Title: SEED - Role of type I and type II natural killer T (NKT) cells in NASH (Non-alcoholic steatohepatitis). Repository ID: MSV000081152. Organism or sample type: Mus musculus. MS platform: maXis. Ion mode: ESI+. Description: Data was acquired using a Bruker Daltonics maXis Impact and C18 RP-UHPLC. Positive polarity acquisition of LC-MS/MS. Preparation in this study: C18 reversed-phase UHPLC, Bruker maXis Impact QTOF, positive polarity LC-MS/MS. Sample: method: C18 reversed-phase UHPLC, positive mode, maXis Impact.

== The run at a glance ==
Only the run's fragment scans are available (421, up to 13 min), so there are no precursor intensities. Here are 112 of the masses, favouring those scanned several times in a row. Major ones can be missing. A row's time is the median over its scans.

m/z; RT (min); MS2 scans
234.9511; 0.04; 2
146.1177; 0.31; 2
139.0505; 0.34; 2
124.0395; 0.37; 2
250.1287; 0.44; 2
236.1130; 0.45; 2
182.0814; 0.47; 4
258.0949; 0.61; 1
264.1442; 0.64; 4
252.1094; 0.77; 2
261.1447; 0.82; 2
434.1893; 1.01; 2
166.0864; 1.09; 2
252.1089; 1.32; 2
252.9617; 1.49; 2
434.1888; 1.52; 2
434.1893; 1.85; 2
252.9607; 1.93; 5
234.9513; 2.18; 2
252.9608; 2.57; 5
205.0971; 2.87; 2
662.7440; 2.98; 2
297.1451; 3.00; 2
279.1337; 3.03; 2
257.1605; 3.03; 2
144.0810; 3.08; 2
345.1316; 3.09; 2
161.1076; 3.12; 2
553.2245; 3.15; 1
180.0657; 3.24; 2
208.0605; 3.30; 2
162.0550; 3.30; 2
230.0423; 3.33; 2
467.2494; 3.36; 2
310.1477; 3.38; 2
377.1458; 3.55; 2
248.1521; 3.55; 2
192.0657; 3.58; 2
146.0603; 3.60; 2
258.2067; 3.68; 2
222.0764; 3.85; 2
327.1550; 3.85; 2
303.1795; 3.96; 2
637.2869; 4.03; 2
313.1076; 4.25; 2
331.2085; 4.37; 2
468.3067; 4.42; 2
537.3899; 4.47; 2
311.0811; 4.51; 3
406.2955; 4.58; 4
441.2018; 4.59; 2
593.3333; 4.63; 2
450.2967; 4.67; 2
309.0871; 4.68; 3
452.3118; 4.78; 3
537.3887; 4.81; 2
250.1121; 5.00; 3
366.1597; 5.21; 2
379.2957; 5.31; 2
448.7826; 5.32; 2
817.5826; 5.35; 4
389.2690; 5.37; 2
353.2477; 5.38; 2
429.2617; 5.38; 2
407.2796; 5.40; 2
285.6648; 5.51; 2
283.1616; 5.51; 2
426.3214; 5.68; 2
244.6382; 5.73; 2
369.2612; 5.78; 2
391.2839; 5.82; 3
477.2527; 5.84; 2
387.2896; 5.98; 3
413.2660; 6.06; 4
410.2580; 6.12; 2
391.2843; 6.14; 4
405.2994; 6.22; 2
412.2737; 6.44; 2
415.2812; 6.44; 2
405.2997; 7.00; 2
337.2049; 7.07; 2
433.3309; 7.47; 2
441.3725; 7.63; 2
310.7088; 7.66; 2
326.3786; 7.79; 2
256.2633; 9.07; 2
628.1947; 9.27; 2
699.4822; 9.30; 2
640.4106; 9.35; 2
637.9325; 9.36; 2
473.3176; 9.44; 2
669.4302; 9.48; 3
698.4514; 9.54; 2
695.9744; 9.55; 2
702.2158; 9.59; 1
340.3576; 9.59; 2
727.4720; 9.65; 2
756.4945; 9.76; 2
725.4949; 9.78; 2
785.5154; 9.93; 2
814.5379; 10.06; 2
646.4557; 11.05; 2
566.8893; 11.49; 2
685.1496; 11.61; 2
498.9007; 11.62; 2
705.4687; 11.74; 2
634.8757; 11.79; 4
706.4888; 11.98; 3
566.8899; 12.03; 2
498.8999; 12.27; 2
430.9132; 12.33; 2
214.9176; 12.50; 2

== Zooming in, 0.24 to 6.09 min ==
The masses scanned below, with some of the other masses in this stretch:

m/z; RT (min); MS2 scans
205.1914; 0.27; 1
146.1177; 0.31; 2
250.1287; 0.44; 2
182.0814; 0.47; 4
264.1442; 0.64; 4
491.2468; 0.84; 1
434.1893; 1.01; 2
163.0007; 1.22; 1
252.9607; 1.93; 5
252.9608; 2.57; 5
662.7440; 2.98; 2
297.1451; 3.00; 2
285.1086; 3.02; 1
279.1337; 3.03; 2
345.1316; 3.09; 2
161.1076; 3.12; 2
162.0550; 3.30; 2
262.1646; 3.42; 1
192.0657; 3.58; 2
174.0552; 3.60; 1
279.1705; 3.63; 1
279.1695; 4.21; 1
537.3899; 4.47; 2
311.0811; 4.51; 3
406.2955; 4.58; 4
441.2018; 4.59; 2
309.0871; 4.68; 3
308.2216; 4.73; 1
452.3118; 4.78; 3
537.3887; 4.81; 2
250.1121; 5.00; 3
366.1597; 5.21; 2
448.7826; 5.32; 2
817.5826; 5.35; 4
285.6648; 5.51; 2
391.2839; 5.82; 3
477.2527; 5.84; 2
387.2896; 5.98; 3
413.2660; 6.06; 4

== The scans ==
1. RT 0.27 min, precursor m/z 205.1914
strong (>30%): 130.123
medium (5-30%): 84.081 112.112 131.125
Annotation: [M+H]+ of C10H24N2O2; best candidate, uncertain: 3-[4-(3-hydroxypropylamino)butylamino]propan-1-ol, OCCCNCCCCNCCCO.
Ranked candidates for C10H24N2O2 [M+H]+:
- 3-[4-(3-hydroxypropylamino)butylamino]propan-1-ol, OCCCNCCCCNCCCO: 68%
- something else: 32%
Peak assignments:
- 130.123: C7H16NO+ (C3H9NO lost)
- 112.112: C7H14N+
- 84.081: C5H10N+

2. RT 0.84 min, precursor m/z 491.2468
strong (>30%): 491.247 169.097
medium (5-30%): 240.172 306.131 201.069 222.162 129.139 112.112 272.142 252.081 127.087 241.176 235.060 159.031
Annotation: Low-mass fragments fit 129.139 C7H17N2+, 127.087 C6H11N2O+, 112.112 C7H14N+. Formula: undetermined. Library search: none.

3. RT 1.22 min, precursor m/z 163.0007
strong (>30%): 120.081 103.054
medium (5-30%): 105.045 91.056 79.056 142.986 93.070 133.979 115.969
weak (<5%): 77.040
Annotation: Formula: undetermined. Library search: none.

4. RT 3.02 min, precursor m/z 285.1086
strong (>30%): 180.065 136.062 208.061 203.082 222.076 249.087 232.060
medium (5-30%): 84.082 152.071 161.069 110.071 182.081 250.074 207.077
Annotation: Precursor loses 2 H2O to 249.087. Low-mass fragments fit 152.071 C8H10NO2+, 110.071 C5H8N3+. Commonly read as 110.071 (histidine immonium), though other structures fit. Formula: undetermined. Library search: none.

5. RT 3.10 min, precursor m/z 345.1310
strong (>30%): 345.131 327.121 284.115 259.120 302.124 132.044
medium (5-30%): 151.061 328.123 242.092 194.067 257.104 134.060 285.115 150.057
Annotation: Precursor loses H2O to 327.121, HNCO to 302.124. Formula: undetermined. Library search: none.

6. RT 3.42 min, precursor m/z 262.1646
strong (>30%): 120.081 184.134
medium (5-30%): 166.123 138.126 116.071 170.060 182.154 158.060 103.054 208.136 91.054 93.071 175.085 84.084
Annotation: Ion C12H24NO5+, likely [M+H]+ of C12H23NO5; structure open.
Peak assignments:
- 184.134: C10H18NO2+ (C2H6O3 lost)
- 182.154: C11H20NO+ (CH4O4 lost)
- 166.123: C10H16NO+
- 120.081: C8H10N+
- 116.071: C5H10NO2+
- 103.054: C8H7+
- 91.054: C7H7+

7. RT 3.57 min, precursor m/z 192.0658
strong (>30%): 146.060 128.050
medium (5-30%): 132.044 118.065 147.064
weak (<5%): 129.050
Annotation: (2-oxo-2,3-dihydro-1H-indol-3-yl)acetic acid, C10H9NO3, [M+H]+, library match (level 2). SMILES O=C(O)CC1C(=O)Nc2ccccc21 Ambiguous: 2-oxo-1,2,3,4-tetrahydroquinoline-4-carboxylic acid (O=C1CC(C(=O)O)c2ccccc2N1) fits too.
Peak assignments:
- 146.060: C9H8NO+ (CH2O2 lost)
- 132.044: C8H6NO+ (C2H4O2 lost)
- 128.050: C9H6N+ (CH2O2 + H2O lost)
- 118.065: C8H8N+ (C2H2O3 lost)

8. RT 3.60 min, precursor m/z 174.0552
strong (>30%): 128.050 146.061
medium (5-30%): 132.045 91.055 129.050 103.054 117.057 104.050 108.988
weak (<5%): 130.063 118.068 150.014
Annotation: Comes out with scan 7, and the two masses fit one molecule, C10H9NO3, as [M+H]+ there and [M+H-H2O]+ here. So this ion is probably C10H8NO2+.
Peak assignments:
- 146.061: C9H8NO+ (CO lost)
- 132.045: C8H6NO+ (C2H2O lost)
- 128.050: C9H6N+ (CH2O2 lost)
- 104.050: C7H6N+ (C3H2O2 lost)
- 103.054: C8H7+ (C2HNO2 lost)
- 91.055: C7H7+ (C3HNO2 lost)

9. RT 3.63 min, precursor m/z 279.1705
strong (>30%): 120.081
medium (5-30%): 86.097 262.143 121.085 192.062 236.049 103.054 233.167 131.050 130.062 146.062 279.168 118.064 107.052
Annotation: Ion C15H23N2O3+, likely [M+H]+ of C15H22N2O3; structure open. Class: Carboxylic acids and derivatives.
Ranked candidates for C15H22N2O3 [M+H]+:
- H-Phe-Leu-OH, CC(C)CC(NC(=O)C(N)Cc1ccccc1)C(=O)O: 11%
- Phenylalanylisoleucine, CCC(C)C(NC(=O)C(N)Cc1ccccc1)C(=O)O: 4%
- something else: 85%
Peak assignments:
- 279.168: C15H23N2O3+ (precursor)
- 262.143: C15H20NO3+ (NH3 lost)
- 120.081: C8H10N+
- 103.054: C8H7+
- 86.097: C5H12N+

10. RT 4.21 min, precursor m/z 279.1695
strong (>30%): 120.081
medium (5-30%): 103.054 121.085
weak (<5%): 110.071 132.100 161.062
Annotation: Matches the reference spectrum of Phenylalanylisoleucine. Formula C15H22N2O3, ion [M+H]+, structure CCC(C)C(NC(=O)C(N)Cc1ccccc1)C(=O)O. Alternative with the same formula: H-Phe-Leu-OH (CC(C)CC(NC(=O)C(N)Cc1ccccc1)C(=O)O).
Peak assignments:
- 120.081: C8H10N+
- 103.054: C8H7+

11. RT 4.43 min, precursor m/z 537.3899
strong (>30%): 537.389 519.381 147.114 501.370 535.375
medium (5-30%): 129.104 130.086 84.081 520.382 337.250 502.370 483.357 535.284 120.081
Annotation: Ion C30H53N2O6+, likely [M+H]+ of C30H52N2O6; structure open.
Peak assignments:
- 537.389: C30H53N2O6+ (precursor)
- 519.381: C30H51N2O5+ (H2O lost)
- 501.370: C30H49N2O4+ (2 H2O lost)
- 483.357: C30H47N2O3+ (3 H2O lost)
- 337.250: C19H33N2O3+
- 147.114: C6H15N2O2+
- 130.086: C6H12NO2+
- 120.081: C8H10N+
- 84.081: C5H10N+

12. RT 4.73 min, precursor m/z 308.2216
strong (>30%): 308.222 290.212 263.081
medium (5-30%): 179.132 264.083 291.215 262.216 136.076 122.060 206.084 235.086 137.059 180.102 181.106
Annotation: Ion C18H30NO3+, likely [M+H]+ of C18H29NO3; structure open.
Ranked candidates for C18H29NO3 [M+H]+:
- CCCCCc1nc(CCCCCCCC(=O)O)ccc1O (in silico): 7%
- 1-hydroxy-12-(5-hydroxy-6-methylpyridin-2-yl)dodecan-6-one, Cc1nc(CCCCCCC(=O)CCCCCO)ccc1O: 4%
- something else: 89%
Peak assignments:
- 308.222: C18H30NO3+ (precursor)
- 290.212: C18H28NO2+ (H2O lost)
- 262.216: C17H28NO+ (CH2O2 lost)
- 180.102: C10H14NO2+
- 137.059: C8H9O2+
- 136.076: C8H10NO+
- 122.060: C7H8NO+

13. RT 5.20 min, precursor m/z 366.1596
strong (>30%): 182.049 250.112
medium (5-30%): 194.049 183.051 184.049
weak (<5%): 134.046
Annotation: Ion C16H24N5O3S+, likely [M+H]+ of C16H23N5O3S; structure open. Class: Purine nucleosides.
Ranked candidates for C16H23N5O3S [M+H]+:
- CSc1nc(NCC=C(C)C)c2ncn(C3CC(O)C(CO)O3)c2n1 (in silico): 19%
- something else: 81%
Peak assignments:
- 250.112: C11H16N5S+
- 194.049: C7H8N5S+
- 182.049: C6H8N5S+
- 134.046: C5H4N5+

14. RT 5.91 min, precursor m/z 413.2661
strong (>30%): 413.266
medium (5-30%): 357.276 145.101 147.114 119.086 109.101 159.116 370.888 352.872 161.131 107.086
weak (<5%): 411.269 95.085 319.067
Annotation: The ion is C24H38NaO4+.
Ranked candidates for C24H38O4 [M+Na]+:
- Apocholic acid, CC(CCC(=O)O)C1CCC2=C3CCC4CC(O)CCC4(C)C3CC(O)C21C: 27%
- 3beta,7alpha-Dihydroxychol-4-en-24-oic Acid, CC(CCC(=O)O)C1CCC2C3C(O)CC4=CC(O)CCC4(C)C3CCC12C: 3%
- 3beta,6beta-Dihydroxychol-4-en-24-oic Acid, CC(CCC(=O)O)C1CCC2C3CC(O)C4=CC(O)CCC4(C)C3CCC12C: 3%
- something else: 67%
Peak assignments:
- 413.266: C24H38NaO4+ (precursor)
- 357.276: C22H38NaO2+ (C2O2 lost)
- 145.101: C11H13+
- 119.086: C9H11+
- 109.101: C8H13+
- 107.086: C8H11+
- 95.085: C7H11+

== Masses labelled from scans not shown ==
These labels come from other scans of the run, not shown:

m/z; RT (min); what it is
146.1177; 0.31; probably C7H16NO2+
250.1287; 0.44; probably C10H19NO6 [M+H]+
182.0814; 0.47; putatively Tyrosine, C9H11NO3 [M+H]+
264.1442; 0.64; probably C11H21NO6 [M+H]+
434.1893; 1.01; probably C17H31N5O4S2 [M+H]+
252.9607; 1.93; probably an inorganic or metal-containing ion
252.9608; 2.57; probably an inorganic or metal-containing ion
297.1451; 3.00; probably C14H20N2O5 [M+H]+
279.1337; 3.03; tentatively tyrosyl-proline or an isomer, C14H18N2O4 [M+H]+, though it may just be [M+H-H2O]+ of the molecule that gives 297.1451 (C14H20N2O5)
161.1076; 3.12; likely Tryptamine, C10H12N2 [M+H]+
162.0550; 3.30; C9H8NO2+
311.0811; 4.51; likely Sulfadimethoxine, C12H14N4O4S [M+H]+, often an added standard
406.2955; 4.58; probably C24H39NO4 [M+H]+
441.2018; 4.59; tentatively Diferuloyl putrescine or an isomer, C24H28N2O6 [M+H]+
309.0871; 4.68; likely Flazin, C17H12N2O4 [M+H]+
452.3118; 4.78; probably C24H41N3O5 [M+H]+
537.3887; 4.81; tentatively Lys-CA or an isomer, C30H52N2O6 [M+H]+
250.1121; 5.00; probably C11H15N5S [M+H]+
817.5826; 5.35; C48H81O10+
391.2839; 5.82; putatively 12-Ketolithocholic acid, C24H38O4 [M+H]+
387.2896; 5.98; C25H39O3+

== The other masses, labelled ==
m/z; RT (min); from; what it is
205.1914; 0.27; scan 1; tentatively 3-[4-(3-hydroxypropylamino)butylamino]propan-1-ol, C10H24N2O2 [M+H]+
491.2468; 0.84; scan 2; unassigned
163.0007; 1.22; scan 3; unassigned
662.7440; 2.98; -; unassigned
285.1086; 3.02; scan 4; unassigned
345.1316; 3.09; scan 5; unassigned
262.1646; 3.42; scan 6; probably C12H23NO5 [M+H]+
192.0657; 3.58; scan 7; putatively (2-oxo-2,3-dihydro-1H-indol-3-yl)acetic acid or an isomer, C10H9NO3 [M+H]+
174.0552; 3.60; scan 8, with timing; probably [M+H-H2O]+ of the molecule that gives 192.0657 (putatively (2-oxo-2,3-dihydro-1H-indol-3-yl)acetic acid or an isomer)
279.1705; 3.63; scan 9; probably C15H22N2O3 [M+H]+
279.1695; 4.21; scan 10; putatively Phenylalanylisoleucine or an isomer, C15H22N2O3 [M+H]+
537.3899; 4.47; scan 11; probably C30H52N2O6 [M+H]+
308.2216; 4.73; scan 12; probably C18H29NO3 [M+H]+
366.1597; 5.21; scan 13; probably C16H23N5O3S [M+H]+
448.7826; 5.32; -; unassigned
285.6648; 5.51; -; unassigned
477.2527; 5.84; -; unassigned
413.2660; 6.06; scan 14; C24H38NaO4+

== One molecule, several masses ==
- At 3.58 min, 2 masses probably come from one molecule, putatively (2-oxo-2,3-dihydro-1H-indol-3-yl)acetic acid or an isomer (C10H9NO3): 192.0657 [M+H]+ and 174.0552 [M+H-H2O]+.